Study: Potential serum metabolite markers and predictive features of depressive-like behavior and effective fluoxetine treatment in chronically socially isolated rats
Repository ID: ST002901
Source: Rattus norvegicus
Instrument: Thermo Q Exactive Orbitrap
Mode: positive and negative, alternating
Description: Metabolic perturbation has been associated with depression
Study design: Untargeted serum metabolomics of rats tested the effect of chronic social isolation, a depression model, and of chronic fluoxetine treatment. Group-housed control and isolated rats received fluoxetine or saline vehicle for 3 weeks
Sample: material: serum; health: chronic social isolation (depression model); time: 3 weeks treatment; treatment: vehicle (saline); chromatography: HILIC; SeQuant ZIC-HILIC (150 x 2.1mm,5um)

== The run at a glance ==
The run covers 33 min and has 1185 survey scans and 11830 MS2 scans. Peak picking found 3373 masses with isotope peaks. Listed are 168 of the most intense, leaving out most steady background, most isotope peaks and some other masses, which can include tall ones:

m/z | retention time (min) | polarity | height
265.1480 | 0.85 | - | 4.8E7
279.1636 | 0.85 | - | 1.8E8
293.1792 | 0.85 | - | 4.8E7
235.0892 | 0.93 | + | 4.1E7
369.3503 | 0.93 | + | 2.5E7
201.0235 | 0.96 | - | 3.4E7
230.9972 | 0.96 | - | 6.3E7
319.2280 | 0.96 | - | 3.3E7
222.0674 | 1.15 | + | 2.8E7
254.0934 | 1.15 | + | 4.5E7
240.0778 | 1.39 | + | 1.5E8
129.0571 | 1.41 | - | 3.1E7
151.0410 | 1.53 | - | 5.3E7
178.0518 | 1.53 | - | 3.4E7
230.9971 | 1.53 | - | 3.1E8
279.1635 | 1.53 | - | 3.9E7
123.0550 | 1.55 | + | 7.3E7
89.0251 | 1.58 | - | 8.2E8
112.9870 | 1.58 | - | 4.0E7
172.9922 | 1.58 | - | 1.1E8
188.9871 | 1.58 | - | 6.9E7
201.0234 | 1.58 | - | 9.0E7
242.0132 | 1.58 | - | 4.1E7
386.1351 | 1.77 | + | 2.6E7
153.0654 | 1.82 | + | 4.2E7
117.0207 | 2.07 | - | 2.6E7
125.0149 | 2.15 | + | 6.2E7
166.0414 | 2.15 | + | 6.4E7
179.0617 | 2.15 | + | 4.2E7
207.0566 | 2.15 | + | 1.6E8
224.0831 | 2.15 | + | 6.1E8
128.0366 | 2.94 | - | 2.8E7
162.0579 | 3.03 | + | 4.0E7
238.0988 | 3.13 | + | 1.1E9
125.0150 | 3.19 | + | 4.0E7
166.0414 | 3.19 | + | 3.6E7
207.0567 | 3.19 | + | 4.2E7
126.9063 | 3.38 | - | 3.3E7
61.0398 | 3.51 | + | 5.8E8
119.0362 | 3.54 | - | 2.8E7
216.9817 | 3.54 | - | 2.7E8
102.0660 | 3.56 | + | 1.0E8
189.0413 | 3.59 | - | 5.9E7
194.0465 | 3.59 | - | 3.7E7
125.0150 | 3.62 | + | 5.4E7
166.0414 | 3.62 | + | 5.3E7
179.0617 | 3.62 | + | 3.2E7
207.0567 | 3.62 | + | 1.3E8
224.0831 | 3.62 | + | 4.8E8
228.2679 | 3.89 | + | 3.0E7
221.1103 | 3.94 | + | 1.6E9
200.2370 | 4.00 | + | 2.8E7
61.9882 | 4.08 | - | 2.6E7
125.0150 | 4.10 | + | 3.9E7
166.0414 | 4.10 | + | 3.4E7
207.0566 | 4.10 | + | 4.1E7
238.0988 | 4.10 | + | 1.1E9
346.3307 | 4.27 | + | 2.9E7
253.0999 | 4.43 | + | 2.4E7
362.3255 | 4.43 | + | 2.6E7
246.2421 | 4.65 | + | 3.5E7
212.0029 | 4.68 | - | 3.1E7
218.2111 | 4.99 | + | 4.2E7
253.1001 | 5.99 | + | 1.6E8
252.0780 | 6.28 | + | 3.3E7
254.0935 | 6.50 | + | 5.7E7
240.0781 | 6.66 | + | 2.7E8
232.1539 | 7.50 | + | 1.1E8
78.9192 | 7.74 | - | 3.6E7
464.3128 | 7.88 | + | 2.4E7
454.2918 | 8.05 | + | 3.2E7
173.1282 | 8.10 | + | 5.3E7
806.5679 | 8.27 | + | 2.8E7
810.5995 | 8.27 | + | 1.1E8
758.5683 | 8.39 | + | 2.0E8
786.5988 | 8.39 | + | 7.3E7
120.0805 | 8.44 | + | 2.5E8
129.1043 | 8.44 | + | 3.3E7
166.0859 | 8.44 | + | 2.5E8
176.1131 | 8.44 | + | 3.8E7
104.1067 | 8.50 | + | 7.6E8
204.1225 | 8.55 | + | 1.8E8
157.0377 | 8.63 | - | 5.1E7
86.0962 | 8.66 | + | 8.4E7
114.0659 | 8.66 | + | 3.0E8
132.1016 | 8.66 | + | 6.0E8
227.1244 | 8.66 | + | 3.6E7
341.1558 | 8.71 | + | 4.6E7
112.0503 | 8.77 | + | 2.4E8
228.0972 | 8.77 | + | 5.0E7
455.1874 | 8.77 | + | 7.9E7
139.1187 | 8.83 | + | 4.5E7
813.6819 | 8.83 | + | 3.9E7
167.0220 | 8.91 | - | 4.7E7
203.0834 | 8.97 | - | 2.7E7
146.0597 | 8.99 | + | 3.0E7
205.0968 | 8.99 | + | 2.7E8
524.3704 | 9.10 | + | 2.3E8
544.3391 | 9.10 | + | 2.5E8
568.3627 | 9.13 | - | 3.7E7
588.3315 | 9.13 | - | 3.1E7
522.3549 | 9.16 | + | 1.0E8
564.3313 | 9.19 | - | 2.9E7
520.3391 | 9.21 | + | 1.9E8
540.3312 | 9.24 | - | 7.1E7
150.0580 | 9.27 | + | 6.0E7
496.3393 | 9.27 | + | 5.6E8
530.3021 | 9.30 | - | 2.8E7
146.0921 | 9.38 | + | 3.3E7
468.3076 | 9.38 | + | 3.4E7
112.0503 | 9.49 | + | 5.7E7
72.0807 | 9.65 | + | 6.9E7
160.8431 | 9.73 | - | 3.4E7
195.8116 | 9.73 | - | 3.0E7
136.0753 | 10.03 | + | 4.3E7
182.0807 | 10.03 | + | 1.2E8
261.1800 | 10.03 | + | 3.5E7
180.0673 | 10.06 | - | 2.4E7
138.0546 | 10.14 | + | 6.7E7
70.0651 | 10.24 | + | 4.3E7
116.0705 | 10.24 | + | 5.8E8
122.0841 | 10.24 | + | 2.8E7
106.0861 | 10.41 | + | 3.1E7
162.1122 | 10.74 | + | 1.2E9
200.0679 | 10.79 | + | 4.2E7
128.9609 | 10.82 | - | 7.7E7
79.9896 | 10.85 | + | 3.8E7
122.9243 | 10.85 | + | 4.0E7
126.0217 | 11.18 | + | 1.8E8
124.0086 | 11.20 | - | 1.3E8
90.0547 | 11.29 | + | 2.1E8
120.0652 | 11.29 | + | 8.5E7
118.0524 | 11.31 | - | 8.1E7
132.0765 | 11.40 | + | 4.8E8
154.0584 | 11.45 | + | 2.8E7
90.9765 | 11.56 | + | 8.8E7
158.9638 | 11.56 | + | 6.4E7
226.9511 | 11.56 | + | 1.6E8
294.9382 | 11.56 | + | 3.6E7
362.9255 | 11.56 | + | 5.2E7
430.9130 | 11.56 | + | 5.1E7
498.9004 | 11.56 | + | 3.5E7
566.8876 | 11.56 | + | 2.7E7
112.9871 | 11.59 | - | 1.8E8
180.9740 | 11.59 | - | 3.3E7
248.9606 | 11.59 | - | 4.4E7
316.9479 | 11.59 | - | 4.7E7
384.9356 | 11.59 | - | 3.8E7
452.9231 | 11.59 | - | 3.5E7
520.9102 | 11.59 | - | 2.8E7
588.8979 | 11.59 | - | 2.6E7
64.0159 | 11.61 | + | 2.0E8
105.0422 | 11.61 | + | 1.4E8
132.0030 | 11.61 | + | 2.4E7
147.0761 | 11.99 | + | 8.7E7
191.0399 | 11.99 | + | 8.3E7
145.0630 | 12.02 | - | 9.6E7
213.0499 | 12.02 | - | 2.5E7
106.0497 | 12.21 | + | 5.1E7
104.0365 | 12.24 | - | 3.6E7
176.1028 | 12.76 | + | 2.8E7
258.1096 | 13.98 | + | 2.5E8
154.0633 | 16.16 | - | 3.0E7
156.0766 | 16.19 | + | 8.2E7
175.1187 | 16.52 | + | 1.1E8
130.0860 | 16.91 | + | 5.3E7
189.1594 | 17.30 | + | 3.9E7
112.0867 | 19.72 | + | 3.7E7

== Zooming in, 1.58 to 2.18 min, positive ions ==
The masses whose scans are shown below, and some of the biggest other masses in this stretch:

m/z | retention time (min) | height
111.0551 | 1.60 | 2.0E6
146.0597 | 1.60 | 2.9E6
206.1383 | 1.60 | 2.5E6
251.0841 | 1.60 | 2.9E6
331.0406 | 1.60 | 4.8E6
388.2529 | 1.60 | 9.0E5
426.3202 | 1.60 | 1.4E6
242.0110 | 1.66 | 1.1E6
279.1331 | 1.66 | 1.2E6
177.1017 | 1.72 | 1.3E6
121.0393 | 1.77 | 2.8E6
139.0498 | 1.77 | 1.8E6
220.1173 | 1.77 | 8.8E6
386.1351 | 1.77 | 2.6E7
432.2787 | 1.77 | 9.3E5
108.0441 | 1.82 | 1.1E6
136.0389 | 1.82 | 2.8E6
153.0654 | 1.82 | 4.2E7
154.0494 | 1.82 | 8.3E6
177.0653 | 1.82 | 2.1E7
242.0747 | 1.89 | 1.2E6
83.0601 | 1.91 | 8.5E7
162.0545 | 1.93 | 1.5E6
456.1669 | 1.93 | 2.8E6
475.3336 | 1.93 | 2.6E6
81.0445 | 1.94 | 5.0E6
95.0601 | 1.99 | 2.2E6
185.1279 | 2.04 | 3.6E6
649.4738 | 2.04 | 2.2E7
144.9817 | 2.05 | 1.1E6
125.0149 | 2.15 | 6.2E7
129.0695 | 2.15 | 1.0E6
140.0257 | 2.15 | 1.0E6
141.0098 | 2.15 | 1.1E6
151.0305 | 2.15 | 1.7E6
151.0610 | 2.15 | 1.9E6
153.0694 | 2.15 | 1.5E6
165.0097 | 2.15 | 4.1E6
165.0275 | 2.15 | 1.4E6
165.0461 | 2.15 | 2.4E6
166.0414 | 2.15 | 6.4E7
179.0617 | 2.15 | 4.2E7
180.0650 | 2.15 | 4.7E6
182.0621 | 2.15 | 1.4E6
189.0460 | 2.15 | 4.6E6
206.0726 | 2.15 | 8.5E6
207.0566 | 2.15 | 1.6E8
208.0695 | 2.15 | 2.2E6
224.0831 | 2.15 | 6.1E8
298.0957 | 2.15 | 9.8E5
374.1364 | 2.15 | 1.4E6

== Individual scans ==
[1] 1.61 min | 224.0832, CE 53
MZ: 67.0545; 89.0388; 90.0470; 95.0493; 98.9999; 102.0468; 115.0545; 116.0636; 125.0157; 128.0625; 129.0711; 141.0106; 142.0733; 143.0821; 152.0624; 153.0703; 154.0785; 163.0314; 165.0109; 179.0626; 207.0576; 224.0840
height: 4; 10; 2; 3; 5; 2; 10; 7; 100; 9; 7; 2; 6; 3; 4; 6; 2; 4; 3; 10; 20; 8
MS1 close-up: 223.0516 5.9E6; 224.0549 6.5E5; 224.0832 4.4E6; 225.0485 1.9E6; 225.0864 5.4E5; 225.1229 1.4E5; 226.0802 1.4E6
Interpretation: Composition C12H15ClNO+; not identified further. Confidence 1.00. Likely class: Benzene and substituted derivatives.
Annotated peaks: 89.0388 C7H5+; 98.9999 C5H4Cl+; 115.0545 C9H7+; 125.0157 C7H6Cl+; 129.0711 C10H9+; 163.0314 C10H8Cl+; 179.0626 C11H12Cl+; 207.0576 C12H12ClO+; 224.0840 C12H15ClNO+ (precursor)

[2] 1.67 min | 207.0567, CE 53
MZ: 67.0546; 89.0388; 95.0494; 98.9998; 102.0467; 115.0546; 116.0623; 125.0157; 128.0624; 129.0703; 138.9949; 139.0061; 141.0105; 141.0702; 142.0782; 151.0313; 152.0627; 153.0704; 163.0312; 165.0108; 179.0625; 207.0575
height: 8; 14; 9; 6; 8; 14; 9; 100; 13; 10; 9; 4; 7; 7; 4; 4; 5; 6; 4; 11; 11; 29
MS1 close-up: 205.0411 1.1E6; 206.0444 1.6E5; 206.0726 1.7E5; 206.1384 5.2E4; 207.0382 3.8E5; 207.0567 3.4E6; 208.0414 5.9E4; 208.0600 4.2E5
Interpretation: Composition C12H12ClO+; not identified further. Confidence 0.99.
Annotated peaks: 67.0546 C5H7+; 89.0388 C7H5+; 95.0494 C6H7O+; 98.9998 C5H4Cl+; 115.0546 C9H7+; 125.0157 C7H6Cl+; 128.0624 C10H8+•; 129.0703 C10H9+; 138.9949 C7H4ClO+; 141.0105 C7H6ClO+; 141.0702 C11H9+; 151.0313 C9H8Cl+; 153.0704 C12H9+; 163.0312 C10H8Cl+; 165.0108 C9H6ClO+; 179.0625 C11H12Cl+; 207.0575 C12H12ClO+ (precursor)

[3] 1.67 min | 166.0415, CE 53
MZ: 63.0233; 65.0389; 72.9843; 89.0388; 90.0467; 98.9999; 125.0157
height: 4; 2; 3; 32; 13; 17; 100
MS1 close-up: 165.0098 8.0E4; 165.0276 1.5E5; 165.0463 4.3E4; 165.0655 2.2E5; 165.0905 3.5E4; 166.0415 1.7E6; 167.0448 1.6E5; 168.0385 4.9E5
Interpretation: Composition C9H9ClN+; not identified further. Possibly formed in the source. Confidence 0.99.
Annotated peaks: 63.0233 C5H3+; 89.0388 C7H5+; 90.0467 C7H6+•; 98.9999 C5H4Cl+; 125.0157 C7H6Cl+

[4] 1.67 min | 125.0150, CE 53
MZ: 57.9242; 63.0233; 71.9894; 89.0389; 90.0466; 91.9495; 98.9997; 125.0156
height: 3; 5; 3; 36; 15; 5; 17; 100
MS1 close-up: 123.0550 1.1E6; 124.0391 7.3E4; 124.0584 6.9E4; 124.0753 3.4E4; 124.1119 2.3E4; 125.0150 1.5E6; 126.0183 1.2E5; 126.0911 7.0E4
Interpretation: Elutes with scan 1, whose fragments include this mass, so it may be a piece formed before the scan. From this scan alone: Composition C7H6Cl+; not identified further. Confidence 0.99.
Annotated peaks: 63.0233 C5H3+; 89.0389 C7H5+; 90.0466 C7H6+•; 98.9997 C5H4Cl+; 125.0156 C7H6Cl+ (precursor)

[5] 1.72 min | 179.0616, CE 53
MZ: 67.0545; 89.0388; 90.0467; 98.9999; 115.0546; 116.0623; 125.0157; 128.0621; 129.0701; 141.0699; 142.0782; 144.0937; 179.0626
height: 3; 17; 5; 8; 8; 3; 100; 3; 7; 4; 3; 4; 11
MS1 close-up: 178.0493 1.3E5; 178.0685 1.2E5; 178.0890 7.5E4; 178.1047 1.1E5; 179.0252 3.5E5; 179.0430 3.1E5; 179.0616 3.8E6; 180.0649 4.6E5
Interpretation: Appears at about the same time as scan 2, whose fragments include this mass, so it may be a piece formed before the scan. From this scan alone: Composition C11H12Cl+; not identified further. Confidence 0.99. Likely class: Benzene and substituted derivatives.
Annotated peaks: 89.0388 C7H5+; 98.9999 C5H4Cl+; 115.0546 C9H7+; 125.0157 C7H6Cl+; 129.0701 C10H9+; 179.0626 C11H12Cl+ (precursor)

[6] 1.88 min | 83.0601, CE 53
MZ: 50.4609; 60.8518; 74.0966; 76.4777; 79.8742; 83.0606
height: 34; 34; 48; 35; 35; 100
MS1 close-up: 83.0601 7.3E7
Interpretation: Composition C4H7N2+; not identified further. This scan alone may not settle the call. Much of the strong signal is not assigned to this ion.

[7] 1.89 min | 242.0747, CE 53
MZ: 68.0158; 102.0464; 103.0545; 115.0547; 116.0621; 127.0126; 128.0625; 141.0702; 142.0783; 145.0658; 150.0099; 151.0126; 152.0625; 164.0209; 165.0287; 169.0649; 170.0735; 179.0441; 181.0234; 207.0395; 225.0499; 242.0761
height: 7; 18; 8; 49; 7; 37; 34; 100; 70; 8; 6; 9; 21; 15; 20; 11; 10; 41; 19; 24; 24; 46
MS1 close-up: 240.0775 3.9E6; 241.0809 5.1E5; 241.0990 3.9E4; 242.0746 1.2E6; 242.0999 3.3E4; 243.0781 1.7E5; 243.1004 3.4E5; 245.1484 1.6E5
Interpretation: Tentatively Hydroxynorketamine, NC1(c2ccccc2Cl)CCCC(O)C1=O (C12H14ClNO2, [M+H]+). What was isolated is the M+2 isotope of that ion. Confidence 0.56.

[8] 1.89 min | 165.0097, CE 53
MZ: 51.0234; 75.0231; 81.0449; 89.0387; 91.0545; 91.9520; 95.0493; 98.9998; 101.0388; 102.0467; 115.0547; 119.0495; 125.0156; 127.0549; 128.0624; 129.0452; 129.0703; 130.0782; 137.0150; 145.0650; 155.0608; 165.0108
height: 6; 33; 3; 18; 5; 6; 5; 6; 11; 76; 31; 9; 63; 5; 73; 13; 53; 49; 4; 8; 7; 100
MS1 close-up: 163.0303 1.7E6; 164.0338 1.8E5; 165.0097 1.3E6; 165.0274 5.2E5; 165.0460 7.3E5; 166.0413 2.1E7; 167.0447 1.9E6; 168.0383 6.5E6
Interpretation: Ion formula probably C9H6ClO+. This spectrum alone may not be enough to confirm it.

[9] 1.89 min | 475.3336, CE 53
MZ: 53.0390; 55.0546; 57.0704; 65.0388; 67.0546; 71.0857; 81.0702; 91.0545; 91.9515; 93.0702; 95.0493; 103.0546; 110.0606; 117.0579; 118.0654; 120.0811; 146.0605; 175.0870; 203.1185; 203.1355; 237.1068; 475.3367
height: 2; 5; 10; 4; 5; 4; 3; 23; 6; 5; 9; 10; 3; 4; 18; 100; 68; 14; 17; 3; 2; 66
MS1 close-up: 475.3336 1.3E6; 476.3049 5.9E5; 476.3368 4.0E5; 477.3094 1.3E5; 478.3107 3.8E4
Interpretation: No confident formula. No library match.

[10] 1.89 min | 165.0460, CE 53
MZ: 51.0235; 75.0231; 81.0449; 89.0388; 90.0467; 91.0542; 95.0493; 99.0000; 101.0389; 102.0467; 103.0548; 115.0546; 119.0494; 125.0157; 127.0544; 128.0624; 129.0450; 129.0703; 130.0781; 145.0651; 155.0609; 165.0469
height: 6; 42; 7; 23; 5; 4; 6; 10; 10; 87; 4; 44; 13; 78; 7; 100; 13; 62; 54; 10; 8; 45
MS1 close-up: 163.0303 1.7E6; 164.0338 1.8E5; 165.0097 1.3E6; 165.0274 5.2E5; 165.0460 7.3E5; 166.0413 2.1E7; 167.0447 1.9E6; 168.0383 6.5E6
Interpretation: Neutral losses: HCl to 129.0703. No confident formula. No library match. The spectrum may be mixed.

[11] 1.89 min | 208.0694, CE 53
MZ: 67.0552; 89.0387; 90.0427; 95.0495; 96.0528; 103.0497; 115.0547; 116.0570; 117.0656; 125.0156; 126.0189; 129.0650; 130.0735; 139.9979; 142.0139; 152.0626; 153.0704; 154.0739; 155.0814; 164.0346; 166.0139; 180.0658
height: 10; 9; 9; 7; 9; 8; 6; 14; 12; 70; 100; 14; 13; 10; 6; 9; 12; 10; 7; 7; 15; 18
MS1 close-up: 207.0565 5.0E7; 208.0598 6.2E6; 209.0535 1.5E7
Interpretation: No confident formula. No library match. The spectrum may be mixed.

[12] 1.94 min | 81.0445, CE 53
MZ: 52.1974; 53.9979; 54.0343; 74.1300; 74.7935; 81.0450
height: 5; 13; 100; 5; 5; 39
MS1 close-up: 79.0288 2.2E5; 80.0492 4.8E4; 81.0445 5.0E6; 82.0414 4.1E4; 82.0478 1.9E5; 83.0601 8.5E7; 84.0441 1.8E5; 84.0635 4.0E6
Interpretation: C4H5N2+; most likely C4H4N2 as [M+H]+. No structure assigned. Confidence 0.88.
Annotated peaks: 54.0343 C3H4N+; 81.0450 C4H5N2+ (precursor)
Candidates for C4H4N2 [M+H]+, with the chance of each: Pyrimidine, c1cncnc1 0.29; Pyridazine, c1ccnnc1 0.07; Pyrazine, c1cnccn1 0.07; other 0.57

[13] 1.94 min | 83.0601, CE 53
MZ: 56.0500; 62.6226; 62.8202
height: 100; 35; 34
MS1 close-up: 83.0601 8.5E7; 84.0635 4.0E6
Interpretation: C4H7N2+; most likely C4H6N2 as [M+H]+. No structure assigned. This scan alone may not settle the call. Confidence 0.71.
Annotated peaks: 56.0500 C3H6N+
Candidates for C4H6N2 [M+H]+, with the chance of each: Fomepizole, Cc1cn[nH]c1 0.36; 1-Methylimidazole, Cn1ccnc1 0.10; 4-methylimidazole, Cc1cnc[nH]1 0.05; other 0.49

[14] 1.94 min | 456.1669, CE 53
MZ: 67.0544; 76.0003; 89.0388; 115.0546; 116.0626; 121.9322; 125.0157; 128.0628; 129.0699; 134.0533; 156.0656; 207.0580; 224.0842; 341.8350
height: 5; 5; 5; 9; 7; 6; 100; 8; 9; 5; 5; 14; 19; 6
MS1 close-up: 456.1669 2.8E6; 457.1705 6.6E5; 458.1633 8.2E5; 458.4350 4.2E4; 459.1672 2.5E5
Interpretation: No confident formula. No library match.

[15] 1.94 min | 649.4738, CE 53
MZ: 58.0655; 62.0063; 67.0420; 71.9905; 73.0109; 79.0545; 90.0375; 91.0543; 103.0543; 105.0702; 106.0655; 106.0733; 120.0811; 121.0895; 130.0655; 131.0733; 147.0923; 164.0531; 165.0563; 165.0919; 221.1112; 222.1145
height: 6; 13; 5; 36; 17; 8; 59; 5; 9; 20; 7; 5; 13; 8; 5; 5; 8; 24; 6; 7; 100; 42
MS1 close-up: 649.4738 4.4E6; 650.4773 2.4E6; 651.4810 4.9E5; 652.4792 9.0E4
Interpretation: No confident formula. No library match.

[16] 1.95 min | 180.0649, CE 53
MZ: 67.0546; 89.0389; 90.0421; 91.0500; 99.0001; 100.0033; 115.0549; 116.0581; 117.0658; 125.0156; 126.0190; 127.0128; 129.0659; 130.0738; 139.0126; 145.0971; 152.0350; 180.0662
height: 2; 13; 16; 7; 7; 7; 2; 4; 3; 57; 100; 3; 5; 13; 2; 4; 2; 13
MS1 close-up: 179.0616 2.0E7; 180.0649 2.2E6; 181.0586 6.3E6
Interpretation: Composition C11H12Cl+; not identified further. What was isolated is the M+1 isotope of that ion.

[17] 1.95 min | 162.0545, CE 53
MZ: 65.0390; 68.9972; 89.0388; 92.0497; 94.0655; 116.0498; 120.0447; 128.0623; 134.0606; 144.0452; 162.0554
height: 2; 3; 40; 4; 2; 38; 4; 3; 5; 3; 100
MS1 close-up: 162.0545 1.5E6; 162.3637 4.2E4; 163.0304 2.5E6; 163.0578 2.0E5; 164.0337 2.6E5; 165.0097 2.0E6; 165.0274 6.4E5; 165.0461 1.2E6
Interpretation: Tentatively 2,4-Quinolinediol, Oc1cc(O)c2ccccc2n1 (C9H7NO2, [M+H]+). Confidence 0.62. Likely class: Quinolines and derivatives.
Annotated peaks: 65.0390 C5H5+; 68.9972 C3HO2+; 89.0388 C7H5+; 92.0497 C6H6N+; 116.0498 C8H6N+; 120.0447 C7H6NO+; 134.0606 C8H8NO+; 144.0452 C9H6NO+; 162.0554 C9H8NO2+ (precursor)
Candidates for C9H7NO2 [M+H]+, with the chance of each: 2,4-Quinolinediol, Oc1cc(O)c2ccccc2n1 0.62; 2,8-Quinolinediol, O=c1ccc2cccc(O)c2[nH]1 0.04; other 0.34

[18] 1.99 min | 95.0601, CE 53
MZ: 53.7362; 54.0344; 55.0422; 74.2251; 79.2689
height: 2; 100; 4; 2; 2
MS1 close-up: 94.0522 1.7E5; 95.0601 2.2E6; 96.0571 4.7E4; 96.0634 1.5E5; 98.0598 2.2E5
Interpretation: Composition C5H7N2+; not identified further. Confidence 1.00.
Annotated peaks: 54.0344 C3H4N+

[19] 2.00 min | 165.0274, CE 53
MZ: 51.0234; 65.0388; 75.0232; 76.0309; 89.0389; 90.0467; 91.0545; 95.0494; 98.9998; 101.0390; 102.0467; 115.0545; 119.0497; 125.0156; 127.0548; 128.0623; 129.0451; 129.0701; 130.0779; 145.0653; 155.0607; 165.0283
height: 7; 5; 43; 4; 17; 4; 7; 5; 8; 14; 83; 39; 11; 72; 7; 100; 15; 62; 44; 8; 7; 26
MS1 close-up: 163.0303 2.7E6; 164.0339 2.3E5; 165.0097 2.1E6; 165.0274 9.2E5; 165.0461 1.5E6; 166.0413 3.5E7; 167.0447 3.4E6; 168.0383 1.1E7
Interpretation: C10H8Cl+; most likely C10H7Cl as [M+H]+. No structure assigned. What was isolated is the M+2 isotope of that ion. Confidence 0.84. The spectrum may be mixed.

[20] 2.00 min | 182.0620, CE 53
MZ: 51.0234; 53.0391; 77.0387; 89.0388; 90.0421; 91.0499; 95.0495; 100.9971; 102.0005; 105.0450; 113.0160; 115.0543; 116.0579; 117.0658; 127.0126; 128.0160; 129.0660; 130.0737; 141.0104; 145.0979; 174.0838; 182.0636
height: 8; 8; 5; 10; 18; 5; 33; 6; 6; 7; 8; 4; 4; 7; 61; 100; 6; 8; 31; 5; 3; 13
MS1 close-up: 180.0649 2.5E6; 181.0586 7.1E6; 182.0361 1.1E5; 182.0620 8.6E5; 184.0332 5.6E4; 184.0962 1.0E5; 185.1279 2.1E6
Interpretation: No confident formula. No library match.

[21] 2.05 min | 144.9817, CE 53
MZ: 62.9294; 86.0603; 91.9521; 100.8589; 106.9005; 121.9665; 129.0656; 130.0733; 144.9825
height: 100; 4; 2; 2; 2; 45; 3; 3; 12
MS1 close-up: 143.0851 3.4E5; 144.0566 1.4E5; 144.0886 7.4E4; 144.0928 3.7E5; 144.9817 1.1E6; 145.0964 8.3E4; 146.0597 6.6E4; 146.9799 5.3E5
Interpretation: Reads as inorganic or metal-containing ion. This scan alone may not settle the call. Confidence 0.78.

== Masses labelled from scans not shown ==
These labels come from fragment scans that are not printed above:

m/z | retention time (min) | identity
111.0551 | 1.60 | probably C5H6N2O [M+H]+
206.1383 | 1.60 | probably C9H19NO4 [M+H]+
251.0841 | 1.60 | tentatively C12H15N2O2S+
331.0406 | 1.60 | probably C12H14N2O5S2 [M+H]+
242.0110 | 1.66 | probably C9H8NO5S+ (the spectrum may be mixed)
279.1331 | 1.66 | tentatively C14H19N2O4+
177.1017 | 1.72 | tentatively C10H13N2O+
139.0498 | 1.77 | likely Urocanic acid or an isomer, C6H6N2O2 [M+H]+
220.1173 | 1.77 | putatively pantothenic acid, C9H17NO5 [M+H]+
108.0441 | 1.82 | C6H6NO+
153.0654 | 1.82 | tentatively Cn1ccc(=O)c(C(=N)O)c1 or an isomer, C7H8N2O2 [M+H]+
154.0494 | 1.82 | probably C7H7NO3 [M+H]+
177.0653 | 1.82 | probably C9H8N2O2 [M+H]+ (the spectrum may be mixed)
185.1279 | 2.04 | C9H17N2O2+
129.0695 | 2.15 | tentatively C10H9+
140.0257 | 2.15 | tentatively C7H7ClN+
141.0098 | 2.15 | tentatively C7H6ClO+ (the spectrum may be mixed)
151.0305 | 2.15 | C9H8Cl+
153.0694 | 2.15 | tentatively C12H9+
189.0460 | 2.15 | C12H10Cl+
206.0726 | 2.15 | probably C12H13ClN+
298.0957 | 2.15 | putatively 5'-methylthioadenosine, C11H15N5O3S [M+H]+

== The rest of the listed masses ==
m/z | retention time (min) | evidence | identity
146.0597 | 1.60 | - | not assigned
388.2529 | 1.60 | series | likely an ethoxylated polymer, in a series 44.026 Da apart in neutral mass
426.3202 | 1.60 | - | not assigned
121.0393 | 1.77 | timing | probably [M+H-H2O]+ of the molecule that gives 139.0498 (likely Urocanic acid or an isomer)
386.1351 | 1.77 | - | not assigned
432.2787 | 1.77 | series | likely an ethoxylated polymer, in a series 44.026 Da apart in neutral mass
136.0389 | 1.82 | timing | probably [M+H-H2O]+ of the molecule that gives 154.0494 (C7H7NO3)
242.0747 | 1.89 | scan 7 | perhaps an isotope peak of C12H15ClNO2+
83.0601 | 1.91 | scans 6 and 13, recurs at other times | probably C4H6N2 [M+H]+ (perhaps background, or a peak's tail)
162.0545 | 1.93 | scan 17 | tentatively 2,4-Quinolinediol, C9H7NO2 [M+H]+
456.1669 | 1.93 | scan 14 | not assigned
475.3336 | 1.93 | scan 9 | not assigned
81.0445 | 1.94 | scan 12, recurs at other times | probably C4H4N2 [M+H]+ (perhaps background, or a peak's tail)
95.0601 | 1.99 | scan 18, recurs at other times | C5H7N2+ (perhaps background, or a peak's tail)
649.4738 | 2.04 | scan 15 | not assigned
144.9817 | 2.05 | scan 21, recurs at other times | probably an inorganic or metal-containing ion (perhaps background, or a peak's tail)
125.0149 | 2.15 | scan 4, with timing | C7H6Cl+, probably an in-source fragment of the molecule that gives 224.0831 (C12H15ClNO+)
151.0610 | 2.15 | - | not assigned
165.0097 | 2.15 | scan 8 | tentatively C9H6ClO+
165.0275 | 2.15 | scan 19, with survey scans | probably an isotope peak of 163.0304
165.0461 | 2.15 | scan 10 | not assigned
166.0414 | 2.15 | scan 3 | C9H9ClN+
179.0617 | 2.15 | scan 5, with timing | C11H12Cl+, probably an in-source fragment of the molecule that gives 207.0566 (C12H12ClO+)
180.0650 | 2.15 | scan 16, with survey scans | probably an isotope peak of 179.0617
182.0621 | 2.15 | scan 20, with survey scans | probably an isotope peak of 179.0617
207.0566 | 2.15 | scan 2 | C12H12ClO+
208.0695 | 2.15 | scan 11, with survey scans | probably an isotope peak of 206.0726
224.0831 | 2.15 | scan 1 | C12H15ClNO+
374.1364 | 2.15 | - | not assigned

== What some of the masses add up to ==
- At 1.77 min, 2 masses probably come from one molecule, likely Urocanic acid or an isomer (C6H6N2O2): 139.0498 [M+H]+ and 121.0393 [M+H-H2O]+.
- At 1.82 min, 2 masses probably come from one molecule, C7H7NO3: 154.0494 [M+H]+ and 136.0389 [M+H-H2O]+.